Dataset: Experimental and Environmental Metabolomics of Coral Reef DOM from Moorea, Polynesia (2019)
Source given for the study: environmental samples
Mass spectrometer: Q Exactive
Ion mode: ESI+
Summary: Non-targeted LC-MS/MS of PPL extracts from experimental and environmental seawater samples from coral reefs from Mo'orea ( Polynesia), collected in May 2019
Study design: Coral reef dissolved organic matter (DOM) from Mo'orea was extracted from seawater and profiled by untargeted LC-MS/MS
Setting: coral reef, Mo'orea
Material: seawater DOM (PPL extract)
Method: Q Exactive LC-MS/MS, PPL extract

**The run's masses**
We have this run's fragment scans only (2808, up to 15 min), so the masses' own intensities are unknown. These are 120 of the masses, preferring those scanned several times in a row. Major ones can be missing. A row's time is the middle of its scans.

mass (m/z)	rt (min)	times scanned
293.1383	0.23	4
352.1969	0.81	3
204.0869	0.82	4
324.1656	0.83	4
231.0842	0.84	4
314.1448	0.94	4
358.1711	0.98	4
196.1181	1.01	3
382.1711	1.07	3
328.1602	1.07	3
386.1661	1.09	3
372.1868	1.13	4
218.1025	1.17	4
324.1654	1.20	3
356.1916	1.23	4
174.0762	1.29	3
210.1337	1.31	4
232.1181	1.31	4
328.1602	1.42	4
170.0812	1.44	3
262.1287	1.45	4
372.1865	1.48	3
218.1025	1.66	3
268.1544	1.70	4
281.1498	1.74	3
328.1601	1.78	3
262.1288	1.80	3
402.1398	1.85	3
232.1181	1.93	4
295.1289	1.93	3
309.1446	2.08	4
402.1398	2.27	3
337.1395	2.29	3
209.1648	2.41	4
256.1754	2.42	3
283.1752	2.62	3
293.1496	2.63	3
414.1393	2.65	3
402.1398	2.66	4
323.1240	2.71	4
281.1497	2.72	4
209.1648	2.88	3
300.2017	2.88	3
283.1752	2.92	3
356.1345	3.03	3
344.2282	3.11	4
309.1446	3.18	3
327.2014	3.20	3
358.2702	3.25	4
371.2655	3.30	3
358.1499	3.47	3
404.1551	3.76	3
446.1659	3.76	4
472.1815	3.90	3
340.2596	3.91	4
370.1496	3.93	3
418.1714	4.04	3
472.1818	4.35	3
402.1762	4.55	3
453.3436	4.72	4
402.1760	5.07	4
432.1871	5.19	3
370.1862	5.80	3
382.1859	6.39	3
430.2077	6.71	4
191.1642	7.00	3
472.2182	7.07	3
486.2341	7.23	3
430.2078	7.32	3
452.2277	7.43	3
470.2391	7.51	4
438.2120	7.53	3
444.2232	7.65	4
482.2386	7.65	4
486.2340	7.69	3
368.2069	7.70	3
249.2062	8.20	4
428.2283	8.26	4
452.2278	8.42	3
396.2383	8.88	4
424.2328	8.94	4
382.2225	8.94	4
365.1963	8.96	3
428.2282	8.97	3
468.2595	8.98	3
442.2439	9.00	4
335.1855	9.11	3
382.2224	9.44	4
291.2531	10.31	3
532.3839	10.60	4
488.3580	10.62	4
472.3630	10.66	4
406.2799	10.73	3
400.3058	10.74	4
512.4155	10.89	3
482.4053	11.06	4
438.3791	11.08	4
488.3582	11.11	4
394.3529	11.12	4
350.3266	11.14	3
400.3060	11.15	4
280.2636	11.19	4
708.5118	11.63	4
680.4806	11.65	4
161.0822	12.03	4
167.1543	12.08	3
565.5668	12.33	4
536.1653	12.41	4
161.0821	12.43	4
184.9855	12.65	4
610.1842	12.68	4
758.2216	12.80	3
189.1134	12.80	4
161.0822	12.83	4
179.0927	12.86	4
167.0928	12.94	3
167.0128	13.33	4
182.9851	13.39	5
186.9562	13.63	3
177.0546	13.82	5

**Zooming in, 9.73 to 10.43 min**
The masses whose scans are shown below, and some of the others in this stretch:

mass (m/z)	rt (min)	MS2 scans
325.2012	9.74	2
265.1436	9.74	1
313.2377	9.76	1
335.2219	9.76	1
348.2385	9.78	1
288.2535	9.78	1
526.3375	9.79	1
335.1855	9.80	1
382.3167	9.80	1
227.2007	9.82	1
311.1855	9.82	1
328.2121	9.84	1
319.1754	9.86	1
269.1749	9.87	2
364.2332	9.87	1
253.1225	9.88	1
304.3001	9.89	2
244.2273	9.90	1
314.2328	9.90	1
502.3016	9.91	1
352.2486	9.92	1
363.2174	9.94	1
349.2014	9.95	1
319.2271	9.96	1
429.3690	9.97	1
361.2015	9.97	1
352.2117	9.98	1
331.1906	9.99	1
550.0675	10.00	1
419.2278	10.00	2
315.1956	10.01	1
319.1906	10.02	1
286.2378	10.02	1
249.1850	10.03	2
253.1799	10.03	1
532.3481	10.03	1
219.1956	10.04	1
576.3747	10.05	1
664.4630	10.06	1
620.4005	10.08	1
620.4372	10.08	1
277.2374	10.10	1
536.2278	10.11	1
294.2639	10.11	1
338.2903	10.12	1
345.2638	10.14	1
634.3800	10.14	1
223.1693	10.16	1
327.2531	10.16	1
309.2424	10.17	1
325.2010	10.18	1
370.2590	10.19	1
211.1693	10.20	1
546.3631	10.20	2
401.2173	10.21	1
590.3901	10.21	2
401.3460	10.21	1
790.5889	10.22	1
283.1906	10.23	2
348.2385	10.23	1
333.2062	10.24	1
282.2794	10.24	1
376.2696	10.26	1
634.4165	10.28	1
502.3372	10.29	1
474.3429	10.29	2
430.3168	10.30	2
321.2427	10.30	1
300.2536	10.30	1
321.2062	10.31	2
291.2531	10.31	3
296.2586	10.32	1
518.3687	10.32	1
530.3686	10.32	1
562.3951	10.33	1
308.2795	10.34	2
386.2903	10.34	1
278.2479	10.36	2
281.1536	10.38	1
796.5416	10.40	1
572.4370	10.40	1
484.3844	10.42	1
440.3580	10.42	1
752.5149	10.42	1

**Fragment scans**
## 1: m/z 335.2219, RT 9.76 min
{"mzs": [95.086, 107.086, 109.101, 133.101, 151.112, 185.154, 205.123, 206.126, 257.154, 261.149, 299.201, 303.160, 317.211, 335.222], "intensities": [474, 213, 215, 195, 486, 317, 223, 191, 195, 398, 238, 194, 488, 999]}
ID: Precursor loses H2O to 317.211, 2 H2O to 299.201. Composition C20H31O4+; not identified further. A better scan would help confirm this. Estimated probability 0.98.

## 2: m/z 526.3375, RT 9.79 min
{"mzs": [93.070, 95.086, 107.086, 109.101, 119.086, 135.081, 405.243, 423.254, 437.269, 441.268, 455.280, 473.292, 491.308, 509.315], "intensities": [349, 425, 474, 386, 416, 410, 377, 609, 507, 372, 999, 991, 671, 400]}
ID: Ion C28H48NO8+, likely [M+NH4]+ of C28H44O8; structure open. Estimated probability 0.98.

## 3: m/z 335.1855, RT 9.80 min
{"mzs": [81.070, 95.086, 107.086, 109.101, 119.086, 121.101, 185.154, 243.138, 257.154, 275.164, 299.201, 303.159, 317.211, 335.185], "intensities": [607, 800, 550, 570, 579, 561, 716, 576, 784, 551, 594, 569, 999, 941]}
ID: Precursor loses CH4O to 303.159, C2H4O2 to 275.164. Fragment formulas: 257.154 C17H21O2+, 185.154 C11H21O2+, 95.086 C7H11+, 81.070 C6H9+. Composition C19H27O5+; not identified further. Estimated probability 1.00.

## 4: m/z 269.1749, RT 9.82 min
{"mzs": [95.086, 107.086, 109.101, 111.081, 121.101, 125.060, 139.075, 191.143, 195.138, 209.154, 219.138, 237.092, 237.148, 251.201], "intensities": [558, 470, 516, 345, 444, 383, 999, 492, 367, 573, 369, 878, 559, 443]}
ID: Precursor loses CH4O to 237.148, C2H4O2 to 209.154. Ion C15H25O4+, likely [M+H]+ of C15H24O4; structure open. Estimated probability 0.83.

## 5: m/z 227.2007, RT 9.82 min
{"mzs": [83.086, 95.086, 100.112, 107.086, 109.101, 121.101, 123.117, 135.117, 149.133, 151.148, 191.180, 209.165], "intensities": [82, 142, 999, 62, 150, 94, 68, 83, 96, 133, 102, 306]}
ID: Precursor loses 2 H2O to 191.180. Ion C14H27O2+, likely [M+H]+ of C14H26O2; structure open. Much of the strong signal is not assigned to this ion.

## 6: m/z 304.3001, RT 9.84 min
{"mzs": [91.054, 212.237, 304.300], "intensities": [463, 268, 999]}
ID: Benzododecinium, CCCCCCCCCCCC[N+](C)(C)Cc1ccccc1 or a close isomer (C21H38N, [M]+). Estimated probability 0.97. Likely class: Benzene and substituted derivatives.

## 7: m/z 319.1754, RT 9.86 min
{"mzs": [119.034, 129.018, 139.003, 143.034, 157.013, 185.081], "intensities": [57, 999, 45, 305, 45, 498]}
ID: Ion C15H27O7+, likely [M+H]+ of C15H26O7; structure open. Estimated probability 1.00. Likely class: Carboxylic acids and derivatives.
Ranked candidates for C15H26O7 [M+H]+:
  CCCCOC(=O)CC(O)(CC(=O)OCCCC)C(=O)OC (in silico) 12%
  CCCCOC(=O)CC(O)(CC(=O)OC)C(=O)OCCCC (in silico) 7%
  CCCCOC(CC(=O)OC)(CC(=O)OCCC)C(=O)OC 3%
  not listed 78%

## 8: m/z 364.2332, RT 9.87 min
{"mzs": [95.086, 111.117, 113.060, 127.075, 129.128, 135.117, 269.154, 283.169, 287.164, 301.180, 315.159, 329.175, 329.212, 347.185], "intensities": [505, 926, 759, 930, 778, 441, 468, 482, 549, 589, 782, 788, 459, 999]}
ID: Ion formula probably C17H34NO7+. Estimated probability 0.72.

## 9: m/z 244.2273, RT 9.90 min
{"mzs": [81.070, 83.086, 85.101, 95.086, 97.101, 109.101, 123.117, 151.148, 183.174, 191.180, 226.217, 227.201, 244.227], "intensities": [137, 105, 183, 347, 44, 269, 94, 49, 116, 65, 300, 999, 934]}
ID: Precursor loses NH3 to 227.201, H2O to 226.217. Assigned product ions: 227.201 C14H27O2+, 226.217 C14H28NO+, 109.101 C8H13+, 95.086 C7H11+. Likely N-lauroylethanolamine, CCCCCCCCCCCC(=O)NCCO or a close isomer (C14H29NO2, [M+H]+). Estimated probability 0.71. Likely class: Organonitrogen compounds.

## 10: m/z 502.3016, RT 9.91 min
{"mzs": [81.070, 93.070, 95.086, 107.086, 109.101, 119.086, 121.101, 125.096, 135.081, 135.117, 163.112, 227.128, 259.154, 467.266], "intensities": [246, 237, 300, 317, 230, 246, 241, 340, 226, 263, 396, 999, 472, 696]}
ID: Peaks explained: 259.154 C13H23O5+, 227.128 C12H19O4+, 163.112 C11H15O+. Ion C25H44NO9+, likely [M+NH4]+ of C25H40O9; structure open. Estimated probability 0.94.

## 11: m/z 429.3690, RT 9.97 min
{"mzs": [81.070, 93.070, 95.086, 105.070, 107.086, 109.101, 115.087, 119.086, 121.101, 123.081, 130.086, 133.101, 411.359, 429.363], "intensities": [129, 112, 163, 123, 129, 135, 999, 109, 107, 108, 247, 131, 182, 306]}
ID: Ion C24H49N2O4+, likely [M+H]+ of C24H48N2O4; structure open. Estimated probability 0.95.

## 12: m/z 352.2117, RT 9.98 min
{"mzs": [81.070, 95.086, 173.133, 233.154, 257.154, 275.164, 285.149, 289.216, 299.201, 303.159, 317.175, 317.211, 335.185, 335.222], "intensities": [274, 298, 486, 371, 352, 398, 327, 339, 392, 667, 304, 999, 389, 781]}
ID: Precursor loses NH3 to 335.185, H2O + NH3 to 317.175. Ion C19H30NO5+, likely [M+NH4]+ of C19H26O5; structure open. Estimated probability 0.97.

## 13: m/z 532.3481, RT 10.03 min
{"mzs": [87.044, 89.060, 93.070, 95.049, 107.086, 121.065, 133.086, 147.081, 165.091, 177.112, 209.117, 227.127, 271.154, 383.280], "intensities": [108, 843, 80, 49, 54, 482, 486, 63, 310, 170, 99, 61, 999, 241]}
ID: Ion C27H50NO9+, likely [M+NH4]+ of C27H46O9; structure open. Estimated probability 0.98.
Ranked candidates for C27H46O9 [M+NH4]+:
  CC(C)(C)CC(C)(C)c1ccc(OCCOCCOCCOCCOC2OCC(O)C(O)C2O)cc1 (in silico) 19%
  not listed 81%

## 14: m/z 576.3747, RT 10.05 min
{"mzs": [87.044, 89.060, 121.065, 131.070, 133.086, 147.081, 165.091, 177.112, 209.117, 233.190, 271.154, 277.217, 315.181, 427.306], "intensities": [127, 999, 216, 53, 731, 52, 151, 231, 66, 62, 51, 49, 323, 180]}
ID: Fragments: 133.086 C6H13O3+, 89.060 C4H9O2+. Ion C29H54NO10+, likely [M+NH4]+ of C29H50O10; structure open. Estimated probability 0.96.

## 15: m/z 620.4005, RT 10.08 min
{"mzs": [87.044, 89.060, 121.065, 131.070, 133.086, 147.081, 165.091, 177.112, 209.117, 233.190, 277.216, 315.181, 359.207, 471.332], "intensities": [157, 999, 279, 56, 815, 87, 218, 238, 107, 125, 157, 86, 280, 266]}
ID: Ion C31H58NO11+, likely [M+NH4]+ of C31H54O11; structure open. Estimated probability 0.98.

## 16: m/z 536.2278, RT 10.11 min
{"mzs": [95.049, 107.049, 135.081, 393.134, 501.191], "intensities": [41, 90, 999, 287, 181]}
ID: Peaks explained: 501.191 C30H29O7+, 393.134 C23H21O6+, 135.081 C9H11O+. Ion C30H34NO8+, likely [M+NH4]+ of C30H30O8; structure open. Estimated probability 0.99.

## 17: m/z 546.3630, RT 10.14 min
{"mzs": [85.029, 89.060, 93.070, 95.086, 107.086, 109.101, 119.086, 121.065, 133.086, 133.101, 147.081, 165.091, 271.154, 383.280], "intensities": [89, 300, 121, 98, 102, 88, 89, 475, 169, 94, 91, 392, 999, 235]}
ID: Fragment formulas: 271.154 C14H23O5+, 165.091 C10H13O2+, 121.065 C8H9O+, 89.060 C4H9O2+. Ion C28H52NO9+, likely [M+NH4]+ of C28H48O9; structure open. Estimated probability 0.84.

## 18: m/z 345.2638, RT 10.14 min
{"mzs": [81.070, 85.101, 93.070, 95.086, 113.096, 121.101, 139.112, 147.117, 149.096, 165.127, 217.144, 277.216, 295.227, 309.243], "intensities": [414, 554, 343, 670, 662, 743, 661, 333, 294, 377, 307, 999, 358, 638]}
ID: Precursor loses 2 H2O to 309.243. Tentatively the lipid FA 18:1;O3 methyl ester (C19H36O5, [M+H]+). Estimated probability 0.54.

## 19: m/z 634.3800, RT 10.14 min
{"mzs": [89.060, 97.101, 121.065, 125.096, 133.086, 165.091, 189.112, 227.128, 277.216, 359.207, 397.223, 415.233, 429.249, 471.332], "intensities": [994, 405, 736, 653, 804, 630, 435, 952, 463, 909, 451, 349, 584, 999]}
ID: Assigned product ions: 471.332 C26H47O7+, 359.207 C18H31O7+, 227.128 C12H19O4+, 133.086 C6H13O3+, 121.065 C8H9O+, 89.060 C4H9O2+. Ion formula probably C31H56NO12+. Estimated probability 0.85.

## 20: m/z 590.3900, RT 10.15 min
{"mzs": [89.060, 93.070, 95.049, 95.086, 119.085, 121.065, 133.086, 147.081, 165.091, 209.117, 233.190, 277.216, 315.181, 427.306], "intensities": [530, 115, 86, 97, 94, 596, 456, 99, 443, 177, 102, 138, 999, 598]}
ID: Fragments: 427.306 C24H43O6+, 315.181 C16H27O6+, 121.065 C8H9O+. Ion formula probably C30H56NO10+. Estimated probability 0.84.

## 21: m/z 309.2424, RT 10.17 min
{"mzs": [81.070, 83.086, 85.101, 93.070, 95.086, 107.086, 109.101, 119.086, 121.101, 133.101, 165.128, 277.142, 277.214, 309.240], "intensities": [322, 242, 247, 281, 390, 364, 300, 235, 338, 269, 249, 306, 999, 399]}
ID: Comes out with scan 18, and together they fit one molecule, C19H36O5, as [M+H]+ there and [M+H-2H2O]+ here. The ion is then C19H33O3+.

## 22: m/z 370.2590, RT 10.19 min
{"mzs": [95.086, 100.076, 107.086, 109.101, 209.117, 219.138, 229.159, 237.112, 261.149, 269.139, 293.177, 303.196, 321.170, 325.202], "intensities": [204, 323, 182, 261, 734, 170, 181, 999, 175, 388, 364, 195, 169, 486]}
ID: Precursor loses C2H7N to 325.202. Ion formula probably C20H36NO5+. A better scan would help confirm this. Estimated probability 0.84.

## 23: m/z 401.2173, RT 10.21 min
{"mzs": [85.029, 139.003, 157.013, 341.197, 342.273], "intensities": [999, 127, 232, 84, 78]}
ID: Assigned ions: 341.197 C18H29O6+, 157.013 C6H5O5+, 85.029 C4H5O2+. Ion formula probably C20H33O8+. Estimated probability 0.69.

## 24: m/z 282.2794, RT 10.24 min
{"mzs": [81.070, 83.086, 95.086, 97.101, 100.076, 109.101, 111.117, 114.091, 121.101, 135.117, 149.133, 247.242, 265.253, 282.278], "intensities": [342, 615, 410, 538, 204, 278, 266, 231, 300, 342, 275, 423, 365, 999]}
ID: Composition C18H36NO+; not identified further. Estimated probability 1.00. Likely class: Fatty Acyls.

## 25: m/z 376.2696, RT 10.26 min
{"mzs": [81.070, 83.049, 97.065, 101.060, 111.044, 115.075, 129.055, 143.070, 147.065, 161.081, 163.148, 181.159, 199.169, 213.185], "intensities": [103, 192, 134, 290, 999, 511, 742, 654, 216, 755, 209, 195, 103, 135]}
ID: Ion C19H38NO6+, likely [M+NH4]+ of C19H34O6; structure open. Estimated probability 1.00. Likely class: Fatty Acyls.

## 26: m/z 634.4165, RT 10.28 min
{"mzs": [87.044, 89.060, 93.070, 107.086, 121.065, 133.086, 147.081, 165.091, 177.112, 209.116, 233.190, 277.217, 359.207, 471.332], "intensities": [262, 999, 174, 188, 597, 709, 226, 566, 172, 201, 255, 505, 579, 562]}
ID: Ion C32H60NO11+, likely [M+NH4]+ of C32H56O11; structure open. Estimated probability 0.97.

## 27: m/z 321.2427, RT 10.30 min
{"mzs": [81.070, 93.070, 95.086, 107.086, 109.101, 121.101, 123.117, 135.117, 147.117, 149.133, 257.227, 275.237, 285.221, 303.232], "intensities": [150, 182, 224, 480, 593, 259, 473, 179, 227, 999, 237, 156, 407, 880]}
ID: Composition C20H33O3+; not identified further. Estimated probability 1.00. Likely class: Prenol lipids.

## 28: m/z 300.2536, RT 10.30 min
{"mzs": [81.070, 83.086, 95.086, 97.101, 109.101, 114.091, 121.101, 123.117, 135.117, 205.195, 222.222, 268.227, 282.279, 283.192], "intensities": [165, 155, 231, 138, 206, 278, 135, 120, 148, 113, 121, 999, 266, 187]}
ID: Ion C17H34NO3+, likely [M+H]+ of C17H33NO3; structure open. Estimated probability 0.97.

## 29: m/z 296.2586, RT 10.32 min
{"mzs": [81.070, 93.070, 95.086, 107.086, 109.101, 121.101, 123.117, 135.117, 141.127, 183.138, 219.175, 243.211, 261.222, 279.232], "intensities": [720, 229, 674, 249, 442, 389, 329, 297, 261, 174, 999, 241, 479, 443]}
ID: Composition C18H34NO2+; not identified further. Estimated probability 1.00.

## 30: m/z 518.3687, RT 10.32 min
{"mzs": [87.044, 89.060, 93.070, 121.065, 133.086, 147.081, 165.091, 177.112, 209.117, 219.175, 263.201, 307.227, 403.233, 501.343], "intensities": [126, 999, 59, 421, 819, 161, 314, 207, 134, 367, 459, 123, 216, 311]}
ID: Fragments: 501.343 C27H49O8+, 403.233 C20H35O8+, 263.201 C17H27O2+, 219.175 C15H23O+, 165.091 C10H13O2+, 121.065 C8H9O+. Ion C27H52NO8+, likely [M+NH4]+ of C27H48O8; structure open. Estimated probability 0.96. Likely class: Benzene and substituted derivatives.

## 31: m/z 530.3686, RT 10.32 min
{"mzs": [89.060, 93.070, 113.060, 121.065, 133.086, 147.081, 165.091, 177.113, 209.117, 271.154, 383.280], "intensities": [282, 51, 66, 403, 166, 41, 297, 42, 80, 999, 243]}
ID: Fragments: 383.280 C22H39O5+, 271.154 C14H23O5+, 165.091 C10H13O2+, 121.065 C8H9O+. Ion formula probably C28H52NO8+. Estimated probability 0.78.

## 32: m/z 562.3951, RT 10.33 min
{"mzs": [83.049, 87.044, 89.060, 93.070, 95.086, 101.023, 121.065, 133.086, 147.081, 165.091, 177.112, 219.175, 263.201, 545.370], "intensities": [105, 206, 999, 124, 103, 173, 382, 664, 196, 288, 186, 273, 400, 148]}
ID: Peaks explained: 133.086 C6H13O3+, 89.060 C4H9O2+. Ion C29H56NO9+, likely [M+NH4]+ of C29H52O9; structure open. Estimated probability 0.91. Likely class: Benzene and substituted derivatives.

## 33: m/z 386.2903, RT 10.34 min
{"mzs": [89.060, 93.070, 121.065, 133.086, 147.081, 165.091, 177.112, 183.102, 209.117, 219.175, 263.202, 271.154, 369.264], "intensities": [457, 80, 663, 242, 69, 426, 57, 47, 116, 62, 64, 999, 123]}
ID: Peaks explained: 271.154 C14H23O5+, 165.091 C10H13O2+, 121.065 C8H9O+. Composition C21H40NO5+; not identified further. Estimated probability 1.00.

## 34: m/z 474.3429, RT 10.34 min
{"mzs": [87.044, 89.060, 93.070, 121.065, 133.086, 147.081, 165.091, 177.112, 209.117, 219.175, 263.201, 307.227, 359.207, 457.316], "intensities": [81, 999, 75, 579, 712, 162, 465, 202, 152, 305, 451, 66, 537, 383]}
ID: Ion C25H48NO7+, likely [M+NH4]+ of C25H44O7; structure open. Estimated probability 1.00. Likely class: Benzene and substituted derivatives.

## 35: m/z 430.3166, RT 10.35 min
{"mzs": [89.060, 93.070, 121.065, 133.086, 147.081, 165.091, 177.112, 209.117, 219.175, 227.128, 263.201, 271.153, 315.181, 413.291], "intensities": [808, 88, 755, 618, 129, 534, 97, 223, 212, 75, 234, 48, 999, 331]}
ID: Peaks explained: 413.291 C23H41O6+, 315.181 C16H27O6+, 219.175 C15H23O+, 209.117 C12H17O3+, 165.091 C10H13O2+, 121.065 C8H9O+. Ion C23H44NO6+, likely [M+NH4]+ of C23H40O6; structure open. Estimated probability 1.00.

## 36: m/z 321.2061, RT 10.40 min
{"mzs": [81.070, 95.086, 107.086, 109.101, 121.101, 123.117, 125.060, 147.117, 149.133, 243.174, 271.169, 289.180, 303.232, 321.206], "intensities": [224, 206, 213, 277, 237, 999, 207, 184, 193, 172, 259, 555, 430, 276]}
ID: Peaks explained: 289.180 C18H25O3+, 123.117 C9H15+. Composition C19H29O4+; not identified further. Estimated probability 1.00.

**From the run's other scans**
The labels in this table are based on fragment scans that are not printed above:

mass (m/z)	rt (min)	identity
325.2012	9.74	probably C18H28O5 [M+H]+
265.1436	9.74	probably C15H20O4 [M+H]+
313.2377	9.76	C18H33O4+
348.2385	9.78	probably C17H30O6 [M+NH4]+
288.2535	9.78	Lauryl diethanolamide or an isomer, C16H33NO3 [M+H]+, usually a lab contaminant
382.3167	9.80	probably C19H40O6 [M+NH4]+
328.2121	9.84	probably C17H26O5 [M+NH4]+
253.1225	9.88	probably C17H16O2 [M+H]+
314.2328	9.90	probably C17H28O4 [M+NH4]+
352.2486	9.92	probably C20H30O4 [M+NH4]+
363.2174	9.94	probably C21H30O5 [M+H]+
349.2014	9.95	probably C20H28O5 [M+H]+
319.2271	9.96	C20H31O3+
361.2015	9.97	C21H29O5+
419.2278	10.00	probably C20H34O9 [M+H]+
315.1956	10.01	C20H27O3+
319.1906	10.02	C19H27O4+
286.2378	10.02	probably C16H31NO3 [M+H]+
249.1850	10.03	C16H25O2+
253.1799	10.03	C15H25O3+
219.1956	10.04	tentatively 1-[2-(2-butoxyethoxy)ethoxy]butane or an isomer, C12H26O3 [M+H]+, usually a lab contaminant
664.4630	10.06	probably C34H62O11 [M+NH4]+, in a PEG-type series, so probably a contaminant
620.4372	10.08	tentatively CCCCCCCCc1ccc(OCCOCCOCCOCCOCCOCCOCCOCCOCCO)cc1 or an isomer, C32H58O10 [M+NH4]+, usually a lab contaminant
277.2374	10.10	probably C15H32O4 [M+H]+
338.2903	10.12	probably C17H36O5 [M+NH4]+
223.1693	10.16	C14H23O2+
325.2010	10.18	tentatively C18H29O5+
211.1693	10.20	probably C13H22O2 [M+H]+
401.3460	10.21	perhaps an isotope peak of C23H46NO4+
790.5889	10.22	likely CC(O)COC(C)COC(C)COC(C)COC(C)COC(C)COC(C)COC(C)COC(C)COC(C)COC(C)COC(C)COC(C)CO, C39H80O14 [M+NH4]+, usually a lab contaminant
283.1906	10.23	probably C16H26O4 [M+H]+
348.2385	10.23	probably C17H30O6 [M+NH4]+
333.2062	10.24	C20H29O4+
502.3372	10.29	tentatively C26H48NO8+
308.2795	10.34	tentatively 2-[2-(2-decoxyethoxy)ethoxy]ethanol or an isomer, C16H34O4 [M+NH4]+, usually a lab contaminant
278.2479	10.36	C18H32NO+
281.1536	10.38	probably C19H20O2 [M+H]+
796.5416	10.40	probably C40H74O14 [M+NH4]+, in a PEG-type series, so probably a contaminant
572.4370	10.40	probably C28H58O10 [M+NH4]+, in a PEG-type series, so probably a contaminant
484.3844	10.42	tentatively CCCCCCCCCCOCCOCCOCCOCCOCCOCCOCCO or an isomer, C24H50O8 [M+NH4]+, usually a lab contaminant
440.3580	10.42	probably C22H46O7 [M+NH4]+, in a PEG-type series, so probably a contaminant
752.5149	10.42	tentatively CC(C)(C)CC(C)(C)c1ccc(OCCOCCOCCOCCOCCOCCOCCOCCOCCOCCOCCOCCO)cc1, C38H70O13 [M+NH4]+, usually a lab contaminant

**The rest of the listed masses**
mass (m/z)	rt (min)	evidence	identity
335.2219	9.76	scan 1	probably C20H31O4+
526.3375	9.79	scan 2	probably C28H44O8 [M+NH4]+
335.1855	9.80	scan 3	C19H27O5+
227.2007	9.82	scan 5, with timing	probably [M+H-NH3]+ of the molecule that gives 244.2273 (likely N-lauroylethanolamine or an isomer)
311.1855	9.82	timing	probably [M+H]+ of the molecule that gives 328.2121 (C17H26O5)
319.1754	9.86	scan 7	probably C15H26O7 [M+H]+
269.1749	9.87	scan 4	probably C15H24O4 [M+H]+
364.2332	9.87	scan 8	tentatively C17H34NO7+
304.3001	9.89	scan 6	Benzododecinium or an isomer, C21H38N [M]+, usually a lab contaminant
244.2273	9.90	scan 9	likely N-lauroylethanolamine or an isomer, C14H29NO2 [M+H]+
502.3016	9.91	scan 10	probably C25H40O9 [M+NH4]+
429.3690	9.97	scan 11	probably C24H48N2O4 [M+H]+
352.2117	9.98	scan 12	probably C19H26O5 [M+NH4]+
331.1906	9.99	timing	probably [M+H-H2O]+ of the molecule that gives 349.2014 (C20H28O5)
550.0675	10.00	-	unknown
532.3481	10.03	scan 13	probably C27H46O9 [M+NH4]+
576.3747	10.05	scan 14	probably C29H50O10 [M+NH4]+
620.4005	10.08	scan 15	probably C31H54O11 [M+NH4]+
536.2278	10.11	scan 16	probably C30H30O8 [M+NH4]+
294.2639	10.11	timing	probably [M+NH4]+ of the molecule that gives 277.2374 (C15H32O4)
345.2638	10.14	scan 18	tentatively FA 18:1;O3 methyl ester, C19H36O5 [M+H]+
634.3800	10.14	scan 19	tentatively C31H56NO12+
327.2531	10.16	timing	probably [M+H-H2O]+ of the molecule that gives 345.2638 (tentatively FA 18:1;O3 methyl ester)
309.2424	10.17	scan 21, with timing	probably [M+H-2H2O]+ of the molecule that gives 345.2638 (tentatively FA 18:1;O3 methyl ester)
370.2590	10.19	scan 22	tentatively C20H36NO5+
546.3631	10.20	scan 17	probably C28H48O9 [M+NH4]+
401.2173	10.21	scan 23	tentatively C20H33O8+
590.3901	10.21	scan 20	tentatively C30H56NO10+
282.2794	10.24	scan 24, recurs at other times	C18H36NO+ (perhaps background, or a peak's tail)
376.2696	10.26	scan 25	probably C19H34O6 [M+NH4]+
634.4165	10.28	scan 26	probably C32H56O11 [M+NH4]+
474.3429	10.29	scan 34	probably C25H44O7 [M+NH4]+, in a PEG-type series, so probably a contaminant
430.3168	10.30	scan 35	probably C23H40O6 [M+NH4]+, in a PEG-type series, so probably a contaminant
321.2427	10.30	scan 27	C20H33O3+
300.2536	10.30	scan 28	probably C17H33NO3 [M+H]+
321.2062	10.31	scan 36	C19H29O4+
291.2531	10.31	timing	probably [M+H]+ of the molecule that gives 308.2795 (tentatively 2-[2-(2-decoxyethoxy)ethoxy]ethanol or an isomer), usually a lab contaminant
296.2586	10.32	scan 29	C18H34NO2+
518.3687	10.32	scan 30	probably C27H48O8 [M+NH4]+, in a PEG-type series, so probably a contaminant
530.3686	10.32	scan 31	tentatively C28H52NO8+
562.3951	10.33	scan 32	probably C29H52O9 [M+NH4]+, in a PEG-type series, so probably a contaminant
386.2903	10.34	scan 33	C21H40NO5+, in a PEG-type series, so probably a contaminant

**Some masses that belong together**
- At 9.84 min, 2 masses probably come from one molecule, C17H26O5: 328.2121 [M+NH4]+ and 311.1855 [M+H]+.
- At 9.90 min, 2 masses probably come from one molecule, likely N-lauroylethanolamine or an isomer (C14H29NO2): 244.2273 [M+H]+ and 227.2007 [M+H-NH3]+.
- At 9.95 min, 2 masses probably come from one molecule, C20H28O5: 349.2014 [M+H]+ and 331.1906 [M+H-H2O]+.
- At 10.10 min, 2 masses probably come from one molecule, C15H32O4: 277.2374 [M+H]+ and 294.2639 [M+NH4]+.
- At 10.14 min, 3 masses probably come from one molecule, tentatively FA 18:1;O3 methyl ester (C19H36O5): 345.2638 [M+H]+, 327.2531 [M+H-H2O]+ and 309.2424 [M+H-2H2O]+.
- At 10.34 min, 2 masses probably come from one molecule, tentatively 2-[2-(2-decoxyethoxy)ethoxy]ethanol or an isomer (C16H34O4), usually a lab contaminant: 308.2795 [M+NH4]+ and 291.2531 [M+H]+.